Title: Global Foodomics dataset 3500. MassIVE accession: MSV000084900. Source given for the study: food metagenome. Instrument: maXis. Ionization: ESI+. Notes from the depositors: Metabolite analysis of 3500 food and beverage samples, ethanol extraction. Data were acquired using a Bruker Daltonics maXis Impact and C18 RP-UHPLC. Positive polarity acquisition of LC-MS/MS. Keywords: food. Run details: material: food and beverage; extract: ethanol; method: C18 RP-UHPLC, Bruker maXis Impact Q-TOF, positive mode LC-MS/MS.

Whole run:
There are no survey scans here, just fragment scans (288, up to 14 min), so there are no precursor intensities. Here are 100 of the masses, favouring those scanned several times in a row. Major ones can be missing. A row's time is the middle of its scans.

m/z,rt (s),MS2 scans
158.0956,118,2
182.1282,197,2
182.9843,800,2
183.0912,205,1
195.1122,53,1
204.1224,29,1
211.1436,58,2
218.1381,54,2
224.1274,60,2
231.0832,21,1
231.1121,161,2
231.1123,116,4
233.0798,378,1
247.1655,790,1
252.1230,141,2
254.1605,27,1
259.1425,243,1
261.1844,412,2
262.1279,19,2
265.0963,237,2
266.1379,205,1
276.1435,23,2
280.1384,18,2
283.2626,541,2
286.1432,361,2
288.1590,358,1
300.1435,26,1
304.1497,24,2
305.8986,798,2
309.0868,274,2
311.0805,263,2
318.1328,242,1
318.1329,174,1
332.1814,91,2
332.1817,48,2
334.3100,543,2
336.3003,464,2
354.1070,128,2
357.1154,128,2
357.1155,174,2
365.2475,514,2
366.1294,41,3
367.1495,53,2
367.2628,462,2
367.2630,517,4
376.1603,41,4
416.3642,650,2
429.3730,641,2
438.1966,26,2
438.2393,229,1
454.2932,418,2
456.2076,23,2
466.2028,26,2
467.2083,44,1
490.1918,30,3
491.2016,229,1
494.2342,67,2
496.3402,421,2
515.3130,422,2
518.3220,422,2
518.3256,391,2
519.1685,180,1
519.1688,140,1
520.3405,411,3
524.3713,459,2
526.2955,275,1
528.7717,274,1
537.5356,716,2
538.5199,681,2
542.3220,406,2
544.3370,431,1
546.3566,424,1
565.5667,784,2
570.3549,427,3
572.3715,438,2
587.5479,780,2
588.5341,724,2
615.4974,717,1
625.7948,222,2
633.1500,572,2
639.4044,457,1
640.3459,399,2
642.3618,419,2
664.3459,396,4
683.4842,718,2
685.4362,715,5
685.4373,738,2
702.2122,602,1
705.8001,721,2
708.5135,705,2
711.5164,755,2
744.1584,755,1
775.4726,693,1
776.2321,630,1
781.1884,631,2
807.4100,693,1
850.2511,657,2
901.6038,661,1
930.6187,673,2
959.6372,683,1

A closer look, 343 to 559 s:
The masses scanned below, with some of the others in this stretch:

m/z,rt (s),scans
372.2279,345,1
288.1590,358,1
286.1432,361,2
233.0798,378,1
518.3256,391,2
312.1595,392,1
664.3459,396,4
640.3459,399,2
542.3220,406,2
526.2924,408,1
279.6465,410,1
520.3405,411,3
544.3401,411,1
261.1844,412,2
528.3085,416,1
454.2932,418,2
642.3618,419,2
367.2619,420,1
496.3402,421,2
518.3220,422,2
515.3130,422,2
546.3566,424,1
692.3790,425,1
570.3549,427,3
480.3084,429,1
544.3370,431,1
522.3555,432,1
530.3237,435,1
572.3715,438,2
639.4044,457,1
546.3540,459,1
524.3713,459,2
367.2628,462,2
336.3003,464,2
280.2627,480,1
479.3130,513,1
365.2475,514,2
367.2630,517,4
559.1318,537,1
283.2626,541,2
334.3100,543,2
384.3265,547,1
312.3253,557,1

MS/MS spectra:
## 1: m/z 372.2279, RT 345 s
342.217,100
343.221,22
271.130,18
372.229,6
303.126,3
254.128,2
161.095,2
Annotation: Tentative formulas, best first: C21H30N3O3+ 0.45. Mass differences fit CH2O to 342.217.

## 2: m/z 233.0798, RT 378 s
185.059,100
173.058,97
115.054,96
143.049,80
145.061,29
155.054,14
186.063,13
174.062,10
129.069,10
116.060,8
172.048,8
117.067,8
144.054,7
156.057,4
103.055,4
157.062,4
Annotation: Ion formula C13H13O4+; adduct and structure open. Estimated probability 0.99.
Possible structures for C13H12O4 [M+H]+ (probability):
- methyl (2E,4E)-5-(1,3-benzodioxol-5-yl)penta-2,4-dienoate, COC(=O)C=CC=Cc1ccc2c(c1)OCO2 0.06
- O=C1CC2Cc3cc4c(cc3CC2O1)OCO4 0.04
- 5-(1,3-benzodioxol-5-yl)-3-methylpenta-2,4-dienoic acid, CC(C=Cc1ccc2c(c1)OCO2)=CC(=O)O 0.04
- not listed 0.86
Peak assignments:
- 115.054 C9H7+
- 129.069 C10H9+
- 143.049 C10H7O+
- 173.058 C11H9O2+
- 185.059 C12H9O2+

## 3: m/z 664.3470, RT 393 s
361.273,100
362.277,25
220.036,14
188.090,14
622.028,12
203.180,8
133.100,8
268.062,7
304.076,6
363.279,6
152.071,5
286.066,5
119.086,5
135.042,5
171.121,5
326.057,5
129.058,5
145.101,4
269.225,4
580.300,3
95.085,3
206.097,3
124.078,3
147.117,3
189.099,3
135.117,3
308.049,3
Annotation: Likely formula C31H54NO12P ([M+H]+, ion C31H55NO12P+). Estimated probability 0.88.
Possible structures for C31H54NO12P [M+H]+ (probability):
- CCCCCC=CCC=CCC=CCC=CCCCC(=O)OC(CO)COP(=O)(O)OCCNCC1(O)OCC(O)C(O)C1O (in silico) 0.15
- CCCCCC=CCC=CCC=CCC=CCCCC(=O)OCC(O)COP(=O)(O)OCCNCC1(O)OCC(O)C(O)C1O (in silico) 0.06
- not listed 0.79
Peak assignments:
- 133.100 C10H13+
- 152.071 C8H10NO2+
- 188.090 C8H14NO4+
- 203.180 C15H23+
- 220.036 C7H11NO5P+
- 286.066 C8H17NO8P+
- 361.273 C23H37O3+

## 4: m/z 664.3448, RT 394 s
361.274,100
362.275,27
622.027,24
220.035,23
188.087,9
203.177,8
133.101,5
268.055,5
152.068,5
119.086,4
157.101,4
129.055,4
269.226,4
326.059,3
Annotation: Likely formula C31H54NO12P ([M+H]+, ion C31H55NO12P+). Estimated probability 0.90.
Possible structures for C31H54NO12P [M+H]+ (probability):
- CCCCCC=CCC=CCC=CCC=CCCCC(=O)OC(CO)COP(=O)(O)OCCNCC1(O)OCC(O)C(O)C1O (in silico) 0.15
- CCCCCC=CCC=CCC=CCC=CCCCC(=O)OCC(O)COP(=O)(O)OCCNCC1(O)OCC(O)C(O)C1O (in silico) 0.06
- not listed 0.79
Peak assignments:
- 119.086 C9H11+
- 133.101 C10H13+
- 157.101 C12H13+
- 220.035 C7H11NO5P+
- 361.274 C23H37O3+

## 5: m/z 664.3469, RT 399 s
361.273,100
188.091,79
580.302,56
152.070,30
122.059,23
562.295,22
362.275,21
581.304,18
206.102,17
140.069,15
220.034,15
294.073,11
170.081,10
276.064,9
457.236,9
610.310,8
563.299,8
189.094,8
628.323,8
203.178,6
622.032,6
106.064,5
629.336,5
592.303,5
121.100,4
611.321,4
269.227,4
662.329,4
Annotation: Likely formula C31H54NO12P ([M+H]+, ion C31H55NO12P+). Estimated probability 0.81.
Possible structures for C31H54NO12P [M+H]+ (probability):
- CCCCCC=CCC=CCC=CCC=CCCCC(=O)OC(CO)COP(=O)(O)OCCNCC1(O)OCC(O)C(O)C1O (in silico) 0.13
- CCCCCC=CCC=CCC=CCC=CCCCC(=O)OCC(O)COP(=O)(O)OCCNCC1(O)OCC(O)C(O)C1O (in silico) 0.06
- not listed 0.81
Peak assignments:
- 106.064 C7H8N+
- 121.100 C9H13+
- 122.059 C7H8NO+
- 152.070 C8H10NO2+
- 170.081 C8H12NO3+
- 188.091 C8H14NO4+
- 203.178 C15H23+
- 206.102 C8H16NO5+
- 276.064 C17H10NO3+
- 294.073 C10H17NO7P+
- 361.273 C23H37O3+
- 457.236 C23H38O7P+
- 580.302 C30H47NO8P+
- 592.303 C31H47NO8P+
- 610.310 C31H49NO9P+
- 628.323 C31H51NO10P+

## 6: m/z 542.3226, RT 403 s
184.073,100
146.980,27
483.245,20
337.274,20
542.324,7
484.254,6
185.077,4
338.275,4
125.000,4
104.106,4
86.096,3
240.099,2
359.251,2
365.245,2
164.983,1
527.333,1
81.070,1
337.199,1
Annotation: Best ion formula, uncertain: C26H50NNaO7P+. Estimated probability 0.87.
Peak assignments:
- 146.980 C2H5NaO4P+
- 337.274 C21H37O3+
- 483.245 C23H41NaO7P+
- 542.324 precursor

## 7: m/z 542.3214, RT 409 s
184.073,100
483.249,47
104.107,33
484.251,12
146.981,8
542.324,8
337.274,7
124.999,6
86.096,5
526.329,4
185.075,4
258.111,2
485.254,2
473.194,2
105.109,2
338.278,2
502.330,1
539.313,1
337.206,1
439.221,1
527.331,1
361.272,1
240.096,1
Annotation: Ion formula C26H50NNaO7P+; adduct and structure open. Estimated probability 0.97.
Peak assignments:
- 86.096 C5H12N+
- 104.107 C5H14NO+
- 146.981 C2H5NaO4P+
- 337.274 C21H37O3+
- 483.249 C23H41NaO7P+
- 542.324 precursor

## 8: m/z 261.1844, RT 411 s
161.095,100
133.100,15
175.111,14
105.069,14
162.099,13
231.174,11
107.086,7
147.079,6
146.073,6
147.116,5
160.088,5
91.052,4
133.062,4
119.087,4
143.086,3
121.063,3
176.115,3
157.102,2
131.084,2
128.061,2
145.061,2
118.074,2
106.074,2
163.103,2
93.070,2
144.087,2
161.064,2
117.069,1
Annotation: Ion formula C17H25O2+; adduct and structure open. Estimated probability 0.98.
Peak assignments:
- 105.069 C8H9+
- 107.086 C8H11+
- 133.100 C10H13+
- 147.116 C11H15+
- 161.095 C11H13O+
- 175.111 C12H15O+
- 231.174 C16H23O+

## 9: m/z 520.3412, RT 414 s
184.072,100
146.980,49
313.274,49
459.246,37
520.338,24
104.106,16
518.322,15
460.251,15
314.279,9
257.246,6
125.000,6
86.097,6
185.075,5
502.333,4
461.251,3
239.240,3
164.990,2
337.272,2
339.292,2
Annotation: Tentatively the lipid LPC 18:2 (C26H50NO7P, [M+H]+). Estimated probability 0.54.
Peak assignments:
- 104.106 C5H14NO+
- 125.000 C2H6O4P+
- 184.072 C5H15NO4P+
- 257.246 C16H33O2+
- 313.274 C19H37O3+
- 520.338 precursor

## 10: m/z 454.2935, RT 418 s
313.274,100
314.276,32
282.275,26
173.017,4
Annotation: Ion formula C21H45NO7P+; adduct and structure open. A better scan would help confirm this. Estimated probability 0.97.
Peak assignments:
- 313.274 C19H37O3+

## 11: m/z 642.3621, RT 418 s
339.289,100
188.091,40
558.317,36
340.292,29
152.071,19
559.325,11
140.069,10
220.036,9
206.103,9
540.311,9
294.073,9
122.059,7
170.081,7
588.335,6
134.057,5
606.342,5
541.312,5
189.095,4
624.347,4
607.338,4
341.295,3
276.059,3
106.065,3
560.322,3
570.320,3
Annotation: Low-mass fragments fit 170.081 C8H12NO3+, 152.071 C8H10NO2+.

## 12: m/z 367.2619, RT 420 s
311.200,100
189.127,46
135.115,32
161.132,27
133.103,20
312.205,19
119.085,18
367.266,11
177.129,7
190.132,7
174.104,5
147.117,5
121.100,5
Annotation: Ion formula C25H35O2+; adduct and structure open. Estimated probability 0.92.
Peak assignments:
- 119.085 C9H11+
- 121.100 C9H13+
- 147.117 C11H15+
- 161.132 C12H17+
- 189.127 C13H17O+
- 311.200 C21H27O2+
- 367.266 precursor

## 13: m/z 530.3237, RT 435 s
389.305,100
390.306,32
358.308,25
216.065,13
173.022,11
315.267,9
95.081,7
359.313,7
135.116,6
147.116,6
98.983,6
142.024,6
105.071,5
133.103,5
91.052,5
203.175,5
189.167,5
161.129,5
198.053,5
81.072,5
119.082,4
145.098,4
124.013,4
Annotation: Lipid: LPE 22:4 (C27H48NO7P, [M+H]+).
Peak assignments:
- 98.983 H4O4P+
- 135.116 C10H15+
- 147.116 C11H15+
- 198.053 C5H13NO5P+
- 216.065 C12H10NO3+
- 315.267 C22H35O+
- 358.308 C24H40NO+
- 389.305 C25H41O3+

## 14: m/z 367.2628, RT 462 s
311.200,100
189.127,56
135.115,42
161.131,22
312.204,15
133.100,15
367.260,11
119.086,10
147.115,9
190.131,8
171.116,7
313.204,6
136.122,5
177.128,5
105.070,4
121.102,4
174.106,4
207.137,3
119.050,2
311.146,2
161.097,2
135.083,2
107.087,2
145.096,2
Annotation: Ion formula C25H35O2+; adduct and structure open. Estimated probability 0.92.
Peak assignments:
- 105.070 C8H9+
- 119.086 C9H11+
- 133.100 C10H13+
- 161.131 C12H17+
- 171.116 C13H15+
- 177.128 C12H17O+
- 189.127 C13H17O+
- 311.200 C21H27O2+
- 367.260 precursor

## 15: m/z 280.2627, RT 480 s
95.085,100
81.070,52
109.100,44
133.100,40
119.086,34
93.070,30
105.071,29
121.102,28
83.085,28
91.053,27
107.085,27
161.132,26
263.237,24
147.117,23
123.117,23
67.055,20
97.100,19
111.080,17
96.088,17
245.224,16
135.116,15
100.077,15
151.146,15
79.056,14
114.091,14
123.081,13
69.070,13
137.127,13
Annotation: Tentatively the lipid FA 18:2 amide (C18H33NO, [M+H]+). Estimated probability 0.65.
Peak assignments:
- 67.055 C5H7+
- 69.070 C5H9+
- 81.070 C6H9+
- 83.085 C6H11+
- 91.053 C7H7+
- 93.070 C7H9+
- 95.085 C7H11+
- 97.100 C7H13+
- 107.085 C8H11+
- 109.100 C8H13+
- 111.080 C7H11O+
- 114.091 C6H12NO+
- 119.086 C9H11+
- 121.102 C9H13+
- 133.100 C10H13+
- 135.116 C10H15+
- 147.117 C11H15+
- 245.224 C18H29+
- 263.237 C18H31O+

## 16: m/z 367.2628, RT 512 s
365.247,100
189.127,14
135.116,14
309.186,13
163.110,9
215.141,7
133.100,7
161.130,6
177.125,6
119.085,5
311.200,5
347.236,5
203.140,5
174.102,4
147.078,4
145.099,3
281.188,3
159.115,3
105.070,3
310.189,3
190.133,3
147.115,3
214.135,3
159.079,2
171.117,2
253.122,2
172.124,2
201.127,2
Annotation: Ion formula C25H35O2+; adduct and structure open. A better scan would help confirm this.

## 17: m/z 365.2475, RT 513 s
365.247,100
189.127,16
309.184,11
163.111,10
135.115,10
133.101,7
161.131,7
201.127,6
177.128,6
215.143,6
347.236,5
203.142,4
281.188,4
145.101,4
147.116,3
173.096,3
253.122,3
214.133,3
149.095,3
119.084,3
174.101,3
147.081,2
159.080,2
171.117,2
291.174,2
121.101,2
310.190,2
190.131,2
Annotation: Formula only (level 4): ion C25H33O2+; adduct uncertain.
Peak assignments:
- 119.084 C9H11+
- 121.101 C9H13+
- 133.101 C10H13+
- 135.115 C10H15+
- 145.101 C11H13+
- 147.116 C11H15+
- 149.095 C10H13O+
- 159.080 C11H11O+
- 161.131 C12H17+
- 163.111 C11H15O+
- 171.117 C13H15+
- 173.096 C12H13O+
- 177.128 C12H17O+
- 189.127 C13H17O+
- 201.127 C14H17O+
- 203.142 C14H19O+
- 214.133 C15H18O+•
- 215.143 C15H19O+
- 253.122 C17H17O2+
- 281.188 C20H25O+
- 291.174 C21H23O+
- 309.184 C21H25O2+
- 347.236 C25H31O+
- 365.247 precursor

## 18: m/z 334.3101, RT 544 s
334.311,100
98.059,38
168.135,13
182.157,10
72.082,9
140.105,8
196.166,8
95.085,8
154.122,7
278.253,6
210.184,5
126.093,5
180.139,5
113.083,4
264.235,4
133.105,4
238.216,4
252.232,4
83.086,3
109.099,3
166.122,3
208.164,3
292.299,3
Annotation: Ion formula C22H40NO+; adduct and structure open. A better scan would help confirm this.

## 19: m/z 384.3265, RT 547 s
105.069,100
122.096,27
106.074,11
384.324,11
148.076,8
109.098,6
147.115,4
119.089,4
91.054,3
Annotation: Likely formula C26H41NO ([M+H]+, ion C26H42NO+). Estimated probability 0.72.
Peak assignments:
- 105.069 C8H9+
- 122.096 C8H12N+
- 384.324 precursor

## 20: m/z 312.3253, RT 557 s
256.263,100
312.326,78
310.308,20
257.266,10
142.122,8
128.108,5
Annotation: Likely formula C20H41NO ([M+H]+, ion C20H42NO+). Estimated probability 0.99.
Peak assignments:
- 142.122 C8H16NO+
- 256.263 C16H34NO+
- 312.326 precursor

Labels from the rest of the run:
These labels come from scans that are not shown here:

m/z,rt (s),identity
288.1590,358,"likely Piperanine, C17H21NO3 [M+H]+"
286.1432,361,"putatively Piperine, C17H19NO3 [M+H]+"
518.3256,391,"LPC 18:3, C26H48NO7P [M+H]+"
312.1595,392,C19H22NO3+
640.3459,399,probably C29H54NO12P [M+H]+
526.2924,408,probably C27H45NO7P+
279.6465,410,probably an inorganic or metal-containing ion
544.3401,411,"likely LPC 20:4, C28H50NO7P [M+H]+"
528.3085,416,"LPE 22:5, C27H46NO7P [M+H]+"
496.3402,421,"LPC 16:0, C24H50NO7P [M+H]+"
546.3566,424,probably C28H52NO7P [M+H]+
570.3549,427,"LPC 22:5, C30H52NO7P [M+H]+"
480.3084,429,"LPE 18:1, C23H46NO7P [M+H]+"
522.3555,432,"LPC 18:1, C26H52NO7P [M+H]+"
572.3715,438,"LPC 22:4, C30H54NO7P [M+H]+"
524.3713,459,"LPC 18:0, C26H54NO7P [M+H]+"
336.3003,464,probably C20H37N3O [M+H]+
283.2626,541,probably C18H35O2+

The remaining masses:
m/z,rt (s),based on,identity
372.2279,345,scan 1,unassigned
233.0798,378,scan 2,C13H13O4+
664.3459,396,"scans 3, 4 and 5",probably C31H54NO12P [M+H]+
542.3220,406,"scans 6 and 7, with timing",probably [M+Na]+ of the molecule that gives 520.3405 (tentatively LPC 18:2)
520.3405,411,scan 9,"tentatively LPC 18:2, C26H50NO7P [M+H]+"
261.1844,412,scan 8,C17H25O2+
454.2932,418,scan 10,probably C21H45NO7P+
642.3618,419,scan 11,unassigned
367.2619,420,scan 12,C25H35O2+
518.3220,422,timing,probably [M+Na]+ of the molecule that gives 496.3402 (LPC 16:0)
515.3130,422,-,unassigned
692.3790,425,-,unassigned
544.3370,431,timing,probably [M+Na]+ of the molecule that gives 522.3555 (LPC 18:1)
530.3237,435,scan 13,"LPE 22:4, C27H48NO7P [M+H]+"
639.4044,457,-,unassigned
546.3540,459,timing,probably [M+Na]+ of the molecule that gives 524.3713 (LPC 18:0)
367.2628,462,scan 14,C25H35O2+
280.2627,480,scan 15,"tentatively FA 18:2 amide, C18H33NO [M+H]+"
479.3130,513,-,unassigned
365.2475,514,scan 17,C25H33O2+
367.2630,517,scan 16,probably C25H35O2+
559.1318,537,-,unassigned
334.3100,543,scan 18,probably C22H40NO+
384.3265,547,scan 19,probably C26H41NO [M+H]+
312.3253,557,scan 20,probably C20H41NO [M+H]+

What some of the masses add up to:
- At 411 s, 2 masses probably come from one molecule, tentatively LPC 18:2 (C26H50NO7P): 520.3405 [M+H]+ and 542.3220 [M+Na]+.
- At 421 s, 2 masses probably come from one molecule, LPC 16:0 (C24H50NO7P): 496.3402 [M+H]+ and 518.3220 [M+Na]+.
- At 432 s, 2 masses probably come from one molecule, LPC 18:1 (C26H52NO7P): 522.3555 [M+H]+ and 544.3370 [M+Na]+.
- At 459 s, 2 masses probably come from one molecule, LPC 18:0 (C26H54NO7P): 524.3713 [M+H]+ and 546.3540 [M+Na]+.